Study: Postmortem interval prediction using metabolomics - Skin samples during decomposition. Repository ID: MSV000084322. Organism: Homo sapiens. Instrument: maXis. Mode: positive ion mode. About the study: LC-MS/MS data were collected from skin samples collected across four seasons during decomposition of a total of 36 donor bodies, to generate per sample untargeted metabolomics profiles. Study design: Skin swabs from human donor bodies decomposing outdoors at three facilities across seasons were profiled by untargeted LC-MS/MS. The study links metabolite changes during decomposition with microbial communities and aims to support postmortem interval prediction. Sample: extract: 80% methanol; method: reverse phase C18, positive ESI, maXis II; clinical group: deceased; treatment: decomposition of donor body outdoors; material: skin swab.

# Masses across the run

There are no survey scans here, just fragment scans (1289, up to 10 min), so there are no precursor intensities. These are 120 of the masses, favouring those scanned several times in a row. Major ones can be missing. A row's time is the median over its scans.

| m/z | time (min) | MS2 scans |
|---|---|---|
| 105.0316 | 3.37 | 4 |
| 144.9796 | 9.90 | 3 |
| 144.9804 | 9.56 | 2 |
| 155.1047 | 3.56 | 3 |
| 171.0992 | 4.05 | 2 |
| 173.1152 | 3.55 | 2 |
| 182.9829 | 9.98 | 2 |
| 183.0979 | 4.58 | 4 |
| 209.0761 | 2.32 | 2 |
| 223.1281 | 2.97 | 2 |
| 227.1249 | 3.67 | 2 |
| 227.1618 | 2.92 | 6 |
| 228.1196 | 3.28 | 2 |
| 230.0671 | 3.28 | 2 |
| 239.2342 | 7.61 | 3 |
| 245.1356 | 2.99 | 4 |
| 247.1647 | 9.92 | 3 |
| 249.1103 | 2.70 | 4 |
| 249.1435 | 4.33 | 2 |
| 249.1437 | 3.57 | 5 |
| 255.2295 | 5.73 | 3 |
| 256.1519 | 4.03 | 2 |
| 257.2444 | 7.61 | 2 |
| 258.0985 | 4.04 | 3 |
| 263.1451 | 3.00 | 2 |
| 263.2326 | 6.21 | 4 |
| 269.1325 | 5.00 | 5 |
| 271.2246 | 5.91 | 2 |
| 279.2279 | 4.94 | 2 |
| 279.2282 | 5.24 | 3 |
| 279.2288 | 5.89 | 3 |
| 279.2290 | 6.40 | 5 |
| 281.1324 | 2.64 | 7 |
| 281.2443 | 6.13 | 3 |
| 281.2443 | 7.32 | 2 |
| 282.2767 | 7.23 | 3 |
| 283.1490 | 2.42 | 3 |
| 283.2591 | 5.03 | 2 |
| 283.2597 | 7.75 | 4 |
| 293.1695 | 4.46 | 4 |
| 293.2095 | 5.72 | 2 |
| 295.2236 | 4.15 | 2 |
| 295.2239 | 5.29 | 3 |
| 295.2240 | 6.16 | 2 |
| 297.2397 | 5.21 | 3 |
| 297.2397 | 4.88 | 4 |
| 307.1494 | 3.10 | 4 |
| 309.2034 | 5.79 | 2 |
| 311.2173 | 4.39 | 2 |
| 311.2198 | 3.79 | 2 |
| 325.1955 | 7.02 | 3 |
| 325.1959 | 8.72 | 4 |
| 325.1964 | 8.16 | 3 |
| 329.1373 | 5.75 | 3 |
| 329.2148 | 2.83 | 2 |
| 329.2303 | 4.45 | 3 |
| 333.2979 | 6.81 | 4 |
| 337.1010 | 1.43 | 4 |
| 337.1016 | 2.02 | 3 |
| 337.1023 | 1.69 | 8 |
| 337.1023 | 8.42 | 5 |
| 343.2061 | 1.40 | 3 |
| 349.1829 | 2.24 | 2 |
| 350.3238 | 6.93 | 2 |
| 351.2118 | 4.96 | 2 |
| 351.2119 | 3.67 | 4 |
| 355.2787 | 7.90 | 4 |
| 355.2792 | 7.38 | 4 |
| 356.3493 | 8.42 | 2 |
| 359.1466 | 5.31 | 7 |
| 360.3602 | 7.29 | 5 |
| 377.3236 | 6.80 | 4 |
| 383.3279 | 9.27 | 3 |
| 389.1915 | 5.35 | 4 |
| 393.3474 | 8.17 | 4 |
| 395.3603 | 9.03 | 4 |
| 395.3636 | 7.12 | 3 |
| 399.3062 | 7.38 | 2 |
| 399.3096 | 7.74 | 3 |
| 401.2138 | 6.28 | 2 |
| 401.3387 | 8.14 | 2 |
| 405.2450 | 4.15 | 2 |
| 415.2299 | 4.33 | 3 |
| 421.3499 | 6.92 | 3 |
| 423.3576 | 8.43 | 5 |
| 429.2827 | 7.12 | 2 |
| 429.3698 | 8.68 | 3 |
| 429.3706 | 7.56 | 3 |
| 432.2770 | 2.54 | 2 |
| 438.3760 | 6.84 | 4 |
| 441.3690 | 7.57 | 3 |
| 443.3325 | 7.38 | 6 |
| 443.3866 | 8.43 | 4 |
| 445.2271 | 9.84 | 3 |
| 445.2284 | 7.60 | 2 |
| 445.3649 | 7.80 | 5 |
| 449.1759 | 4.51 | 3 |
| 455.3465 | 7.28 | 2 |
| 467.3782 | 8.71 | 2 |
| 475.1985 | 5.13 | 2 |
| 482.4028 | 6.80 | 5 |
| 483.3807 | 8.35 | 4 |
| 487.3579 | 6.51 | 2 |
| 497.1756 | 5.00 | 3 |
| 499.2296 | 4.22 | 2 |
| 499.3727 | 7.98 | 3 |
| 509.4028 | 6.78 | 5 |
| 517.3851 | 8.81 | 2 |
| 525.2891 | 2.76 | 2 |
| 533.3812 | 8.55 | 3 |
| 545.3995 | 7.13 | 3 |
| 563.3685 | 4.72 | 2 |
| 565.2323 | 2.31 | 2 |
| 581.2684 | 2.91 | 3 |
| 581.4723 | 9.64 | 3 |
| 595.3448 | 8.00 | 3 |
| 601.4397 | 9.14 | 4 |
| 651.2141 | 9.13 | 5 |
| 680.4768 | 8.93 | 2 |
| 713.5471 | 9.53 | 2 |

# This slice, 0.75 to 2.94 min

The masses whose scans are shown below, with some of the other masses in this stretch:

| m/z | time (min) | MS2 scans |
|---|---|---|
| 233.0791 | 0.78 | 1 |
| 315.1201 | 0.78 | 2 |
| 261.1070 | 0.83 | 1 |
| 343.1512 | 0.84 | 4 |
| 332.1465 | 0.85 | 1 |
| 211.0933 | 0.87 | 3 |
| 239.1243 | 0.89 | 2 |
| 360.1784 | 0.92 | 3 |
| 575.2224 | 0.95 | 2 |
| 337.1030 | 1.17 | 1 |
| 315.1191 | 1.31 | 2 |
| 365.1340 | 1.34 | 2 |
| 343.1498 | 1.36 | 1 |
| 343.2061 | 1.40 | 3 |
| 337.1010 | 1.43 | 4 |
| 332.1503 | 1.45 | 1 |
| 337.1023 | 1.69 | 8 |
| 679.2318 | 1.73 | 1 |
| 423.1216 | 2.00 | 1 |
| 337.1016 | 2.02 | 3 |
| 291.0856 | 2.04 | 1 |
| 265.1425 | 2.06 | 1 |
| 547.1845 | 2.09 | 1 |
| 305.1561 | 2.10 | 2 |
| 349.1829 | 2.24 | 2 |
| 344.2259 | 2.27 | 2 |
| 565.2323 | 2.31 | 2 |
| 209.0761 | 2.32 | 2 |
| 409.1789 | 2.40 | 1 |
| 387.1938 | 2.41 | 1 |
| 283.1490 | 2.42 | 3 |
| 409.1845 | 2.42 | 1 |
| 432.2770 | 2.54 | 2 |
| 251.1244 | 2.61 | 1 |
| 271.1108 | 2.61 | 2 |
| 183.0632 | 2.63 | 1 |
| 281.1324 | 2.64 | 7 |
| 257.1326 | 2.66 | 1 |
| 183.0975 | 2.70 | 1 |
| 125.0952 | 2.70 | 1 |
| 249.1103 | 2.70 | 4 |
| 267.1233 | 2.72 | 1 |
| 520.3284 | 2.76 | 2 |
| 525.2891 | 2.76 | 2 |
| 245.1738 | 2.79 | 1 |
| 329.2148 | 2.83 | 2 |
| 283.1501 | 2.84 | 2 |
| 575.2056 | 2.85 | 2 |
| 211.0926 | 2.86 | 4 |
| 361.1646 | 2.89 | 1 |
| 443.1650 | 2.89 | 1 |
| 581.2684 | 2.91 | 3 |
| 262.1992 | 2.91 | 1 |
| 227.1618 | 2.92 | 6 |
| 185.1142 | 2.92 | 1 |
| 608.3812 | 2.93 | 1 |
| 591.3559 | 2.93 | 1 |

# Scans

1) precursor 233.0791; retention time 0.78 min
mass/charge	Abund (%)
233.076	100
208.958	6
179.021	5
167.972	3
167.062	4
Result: Best ion formula, uncertain: C11H14NaO4+. Another ion of the same compound would help confirm this.

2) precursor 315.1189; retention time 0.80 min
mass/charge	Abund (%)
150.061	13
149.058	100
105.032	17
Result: The ion is C18H19O5+. This scan alone may not settle the call. Much of the strong signal is not assigned to this ion.

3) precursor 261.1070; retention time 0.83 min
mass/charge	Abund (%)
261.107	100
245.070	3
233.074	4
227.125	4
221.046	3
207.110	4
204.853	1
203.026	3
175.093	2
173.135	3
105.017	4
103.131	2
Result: Best ion formula, uncertain: C13H18NaO4+. Another ion of the same compound would help confirm this.

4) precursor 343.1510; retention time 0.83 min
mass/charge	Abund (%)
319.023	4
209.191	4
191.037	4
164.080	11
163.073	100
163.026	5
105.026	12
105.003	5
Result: The ion is C20H23O5+. This scan alone may not settle the call. Much of the strong signal is not assigned to this ion.

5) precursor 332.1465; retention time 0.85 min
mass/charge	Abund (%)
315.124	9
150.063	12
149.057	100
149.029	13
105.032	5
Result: Best ion formula, uncertain: C18H22NO5+. This scan alone may not settle the call. Much of the strong signal is not assigned to this ion.

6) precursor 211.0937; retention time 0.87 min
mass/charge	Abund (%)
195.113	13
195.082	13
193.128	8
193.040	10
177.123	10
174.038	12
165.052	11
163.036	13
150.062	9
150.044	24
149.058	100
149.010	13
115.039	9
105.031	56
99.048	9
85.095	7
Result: The ion is C11H15O4+. This scan alone may not settle the call. Much of the strong signal is not assigned to this ion.

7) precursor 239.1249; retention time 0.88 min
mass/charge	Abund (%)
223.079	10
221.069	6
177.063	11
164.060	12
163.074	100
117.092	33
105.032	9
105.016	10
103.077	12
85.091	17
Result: Ion C13H19O4+, likely [M+H]+ of C13H18O4; structure open. Likely class: Benzene and substituted derivatives.
Candidates for C13H18O4 [M+H]+, with the chance of each:
1-(2-hydroxypropoxy)propan-2-yl benzoate, CC(O)COCC(C)OC(=O)c1ccccc1, p=0.36
1-(1-hydroxypropan-2-yloxy)propan-2-yl benzoate, CC(CO)OCC(C)OC(=O)c1ccccc1, p=0.07
not listed, p=0.57
Fragment ions:
103.077 C5H11O2+
105.032 C7H5O+
117.092 C6H13O2+
163.074 C10H11O2+ (C3H8O2 lost)

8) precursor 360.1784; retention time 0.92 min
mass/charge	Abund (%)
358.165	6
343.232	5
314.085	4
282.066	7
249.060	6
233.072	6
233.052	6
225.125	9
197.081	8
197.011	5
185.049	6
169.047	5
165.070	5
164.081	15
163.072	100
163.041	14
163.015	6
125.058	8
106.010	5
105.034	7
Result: The ion is C20H26NO5+. This scan alone may not settle the call. Much of the strong signal is not assigned to this ion.

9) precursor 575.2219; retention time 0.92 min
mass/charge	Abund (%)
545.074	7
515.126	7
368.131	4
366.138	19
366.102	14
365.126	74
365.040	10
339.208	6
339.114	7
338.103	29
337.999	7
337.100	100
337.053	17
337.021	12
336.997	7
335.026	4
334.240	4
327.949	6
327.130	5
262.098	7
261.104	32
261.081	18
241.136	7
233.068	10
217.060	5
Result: Best ion formula, uncertain: C31H36NaO9+. This scan alone may not settle the call. Much of the strong signal is not assigned to this ion.

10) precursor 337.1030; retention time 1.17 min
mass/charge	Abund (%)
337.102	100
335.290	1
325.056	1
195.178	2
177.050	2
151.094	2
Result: The ion is C18H18NaO5+. Another ion of the same compound would help confirm this.

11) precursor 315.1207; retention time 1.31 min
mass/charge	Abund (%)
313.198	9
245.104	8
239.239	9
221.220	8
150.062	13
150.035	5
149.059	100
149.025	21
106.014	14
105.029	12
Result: [M+H]+ of C18H18O5; best candidate, uncertain: Diethylene glycol dibenzoate, O=C(OCCOCCOC(=O)c1ccccc1)c1ccccc1. This scan alone may not settle the call.
Candidates for C18H18O5 [M+H]+, with the chance of each:
Diethylene glycol dibenzoate, O=C(OCCOCCOC(=O)c1ccccc1)c1ccccc1, p=0.63
not listed, p=0.37
Fragment ions:
149.025 C8H5O3+
149.059 C9H9O2+

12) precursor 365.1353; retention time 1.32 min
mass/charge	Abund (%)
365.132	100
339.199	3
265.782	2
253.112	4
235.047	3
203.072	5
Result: Best ion formula, uncertain: C20H22NaO5+. This scan alone may not settle the call.

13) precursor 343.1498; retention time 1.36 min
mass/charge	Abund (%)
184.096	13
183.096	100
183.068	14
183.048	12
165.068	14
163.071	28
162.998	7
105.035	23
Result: Best ion formula, uncertain: C20H23O5+. This scan alone may not settle the call. Much of the strong signal is not assigned to this ion.

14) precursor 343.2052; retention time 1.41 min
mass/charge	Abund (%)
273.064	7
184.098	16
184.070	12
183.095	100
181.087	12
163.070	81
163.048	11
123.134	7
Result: Best ion formula, uncertain: C16H32NaO6+. This scan alone may not settle the call. Much of the strong signal is not assigned to this ion.

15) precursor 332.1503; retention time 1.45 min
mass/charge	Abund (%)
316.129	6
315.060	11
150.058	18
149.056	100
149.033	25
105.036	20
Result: The ion is C18H22NO5+. This scan alone may not settle the call. Much of the strong signal is not assigned to this ion.

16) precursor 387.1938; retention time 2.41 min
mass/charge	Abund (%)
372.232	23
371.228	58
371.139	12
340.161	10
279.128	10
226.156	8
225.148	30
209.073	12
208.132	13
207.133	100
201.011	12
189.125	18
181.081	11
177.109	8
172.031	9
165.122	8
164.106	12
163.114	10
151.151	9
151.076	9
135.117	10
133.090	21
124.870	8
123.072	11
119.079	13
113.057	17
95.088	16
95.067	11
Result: Mass differences fit C6H12O6 to 207.133. By mass alone: 135.117 C10H15+. Formula: undetermined. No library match.

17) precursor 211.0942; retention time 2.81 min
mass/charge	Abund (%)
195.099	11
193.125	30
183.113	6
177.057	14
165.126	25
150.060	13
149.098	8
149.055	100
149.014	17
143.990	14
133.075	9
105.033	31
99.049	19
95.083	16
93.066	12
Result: Best ion formula, uncertain: C11H15O4+. This scan alone may not settle the call. Much of the strong signal is not assigned to this ion.

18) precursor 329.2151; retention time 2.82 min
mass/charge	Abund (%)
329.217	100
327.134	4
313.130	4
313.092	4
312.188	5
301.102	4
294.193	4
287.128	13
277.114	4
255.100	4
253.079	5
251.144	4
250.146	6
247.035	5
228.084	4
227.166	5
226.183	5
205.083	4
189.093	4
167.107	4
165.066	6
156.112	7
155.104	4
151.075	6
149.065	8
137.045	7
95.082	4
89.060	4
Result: Mass differences fit NH3 to 312.188. By mass alone: 89.060 C4H9O2+. Possible markers: 89.060 (polyethylene glycol unit). Formula: undetermined. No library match.

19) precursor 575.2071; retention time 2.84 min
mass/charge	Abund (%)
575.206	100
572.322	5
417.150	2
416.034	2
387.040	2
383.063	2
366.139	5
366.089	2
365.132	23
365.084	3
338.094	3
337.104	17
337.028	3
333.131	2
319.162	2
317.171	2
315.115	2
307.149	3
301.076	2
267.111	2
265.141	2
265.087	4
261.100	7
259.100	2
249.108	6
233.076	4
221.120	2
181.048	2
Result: Best ion formula, uncertain: C27H36NaO12+. This scan alone may not settle the call.

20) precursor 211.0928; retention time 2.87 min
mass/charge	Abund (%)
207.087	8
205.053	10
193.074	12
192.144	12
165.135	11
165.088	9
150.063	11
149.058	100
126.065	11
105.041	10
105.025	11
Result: Formula: undetermined. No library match.

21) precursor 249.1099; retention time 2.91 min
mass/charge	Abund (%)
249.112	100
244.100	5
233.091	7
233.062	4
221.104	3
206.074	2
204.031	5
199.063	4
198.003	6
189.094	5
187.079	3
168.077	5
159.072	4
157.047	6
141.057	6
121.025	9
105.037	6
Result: Best ion formula, uncertain: C14H17O4+. This scan alone may not settle the call.

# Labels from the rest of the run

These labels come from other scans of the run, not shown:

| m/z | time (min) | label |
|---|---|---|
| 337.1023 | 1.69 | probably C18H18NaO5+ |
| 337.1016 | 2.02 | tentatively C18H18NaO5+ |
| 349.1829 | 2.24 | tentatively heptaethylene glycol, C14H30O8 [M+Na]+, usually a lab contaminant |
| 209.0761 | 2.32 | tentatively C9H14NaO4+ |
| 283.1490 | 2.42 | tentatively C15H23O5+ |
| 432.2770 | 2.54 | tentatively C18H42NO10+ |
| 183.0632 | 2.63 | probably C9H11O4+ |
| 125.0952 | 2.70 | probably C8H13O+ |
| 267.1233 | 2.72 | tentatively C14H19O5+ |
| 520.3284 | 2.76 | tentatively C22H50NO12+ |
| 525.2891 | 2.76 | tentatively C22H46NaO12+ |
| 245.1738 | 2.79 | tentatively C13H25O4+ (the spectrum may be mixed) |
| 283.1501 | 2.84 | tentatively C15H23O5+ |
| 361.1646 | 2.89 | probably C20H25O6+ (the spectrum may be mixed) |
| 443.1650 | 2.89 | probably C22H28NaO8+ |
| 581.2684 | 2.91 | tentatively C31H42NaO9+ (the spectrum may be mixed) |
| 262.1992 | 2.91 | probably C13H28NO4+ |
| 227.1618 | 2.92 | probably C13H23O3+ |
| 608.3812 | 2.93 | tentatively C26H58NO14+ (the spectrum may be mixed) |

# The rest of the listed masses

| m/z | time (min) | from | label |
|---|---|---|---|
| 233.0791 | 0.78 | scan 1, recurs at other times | tentatively C11H14NaO4+ (perhaps background, or a peak's tail) |
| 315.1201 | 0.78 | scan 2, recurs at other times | probably C18H19O5+ (the spectrum may be mixed) (perhaps background, or a peak's tail) |
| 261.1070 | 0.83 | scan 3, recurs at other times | tentatively C13H18NaO4+ (perhaps background, or a peak's tail) |
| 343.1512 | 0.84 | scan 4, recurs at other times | probably C20H23O5+ (the spectrum may be mixed) (perhaps background, or a peak's tail) |
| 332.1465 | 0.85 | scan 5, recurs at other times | tentatively C18H22NO5+ (the spectrum may be mixed) (perhaps background, or a peak's tail) |
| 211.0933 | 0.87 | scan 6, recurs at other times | probably C11H15O4+ (the spectrum may be mixed) (perhaps background, or a peak's tail) |
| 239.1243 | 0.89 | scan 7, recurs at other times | probably C13H18O4 [M+H]+ (perhaps background, or a peak's tail) |
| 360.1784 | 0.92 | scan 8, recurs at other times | probably C20H26NO5+ (the spectrum may be mixed) (perhaps background, or a peak's tail) |
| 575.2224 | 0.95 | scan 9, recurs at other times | tentatively C31H36NaO9+ (the spectrum may be mixed) (perhaps background, or a peak's tail) |
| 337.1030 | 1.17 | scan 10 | probably C18H18NaO5+ |
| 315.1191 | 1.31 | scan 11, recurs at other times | tentatively Diethylene glycol dibenzoate, C18H18O5 [M+H]+, usually a lab contaminant (perhaps background, or a peak's tail) |
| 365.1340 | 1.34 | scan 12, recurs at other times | tentatively C20H22NaO5+ (perhaps background, or a peak's tail) |
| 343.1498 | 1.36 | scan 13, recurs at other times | tentatively C20H23O5+ (the spectrum may be mixed) (perhaps background, or a peak's tail) |
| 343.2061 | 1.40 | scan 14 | tentatively C16H32NaO6+ (the spectrum may be mixed) |
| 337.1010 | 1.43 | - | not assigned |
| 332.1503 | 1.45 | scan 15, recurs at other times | probably C18H22NO5+ (the spectrum may be mixed) (perhaps background, or a peak's tail) |
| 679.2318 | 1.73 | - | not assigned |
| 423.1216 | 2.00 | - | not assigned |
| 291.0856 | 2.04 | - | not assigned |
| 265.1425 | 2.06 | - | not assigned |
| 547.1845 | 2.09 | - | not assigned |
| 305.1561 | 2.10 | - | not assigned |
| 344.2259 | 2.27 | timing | probably [M+NH4]+ of the molecule that gives 349.1829 (tentatively heptaethylene glycol), usually a lab contaminant |
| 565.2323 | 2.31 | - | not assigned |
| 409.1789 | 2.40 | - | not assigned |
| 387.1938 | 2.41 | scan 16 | not assigned |
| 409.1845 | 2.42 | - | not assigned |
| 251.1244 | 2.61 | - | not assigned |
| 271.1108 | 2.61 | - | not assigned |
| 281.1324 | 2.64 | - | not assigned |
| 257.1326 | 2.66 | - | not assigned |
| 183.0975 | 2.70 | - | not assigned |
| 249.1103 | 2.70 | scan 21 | tentatively C14H17O4+ |
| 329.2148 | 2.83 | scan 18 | not assigned |
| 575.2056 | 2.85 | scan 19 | tentatively C27H36NaO12+ |
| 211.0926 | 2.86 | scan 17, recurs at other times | tentatively C11H15O4+ (the spectrum may be mixed) (perhaps background, or a peak's tail) |
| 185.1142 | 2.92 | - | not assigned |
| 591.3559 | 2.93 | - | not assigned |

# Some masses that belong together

- At 2.24 min, 2 masses probably come from one molecule, tentatively heptaethylene glycol (C14H30O8), usually a lab contaminant: 349.1829 [M+Na]+ and 344.2259 [M+NH4]+.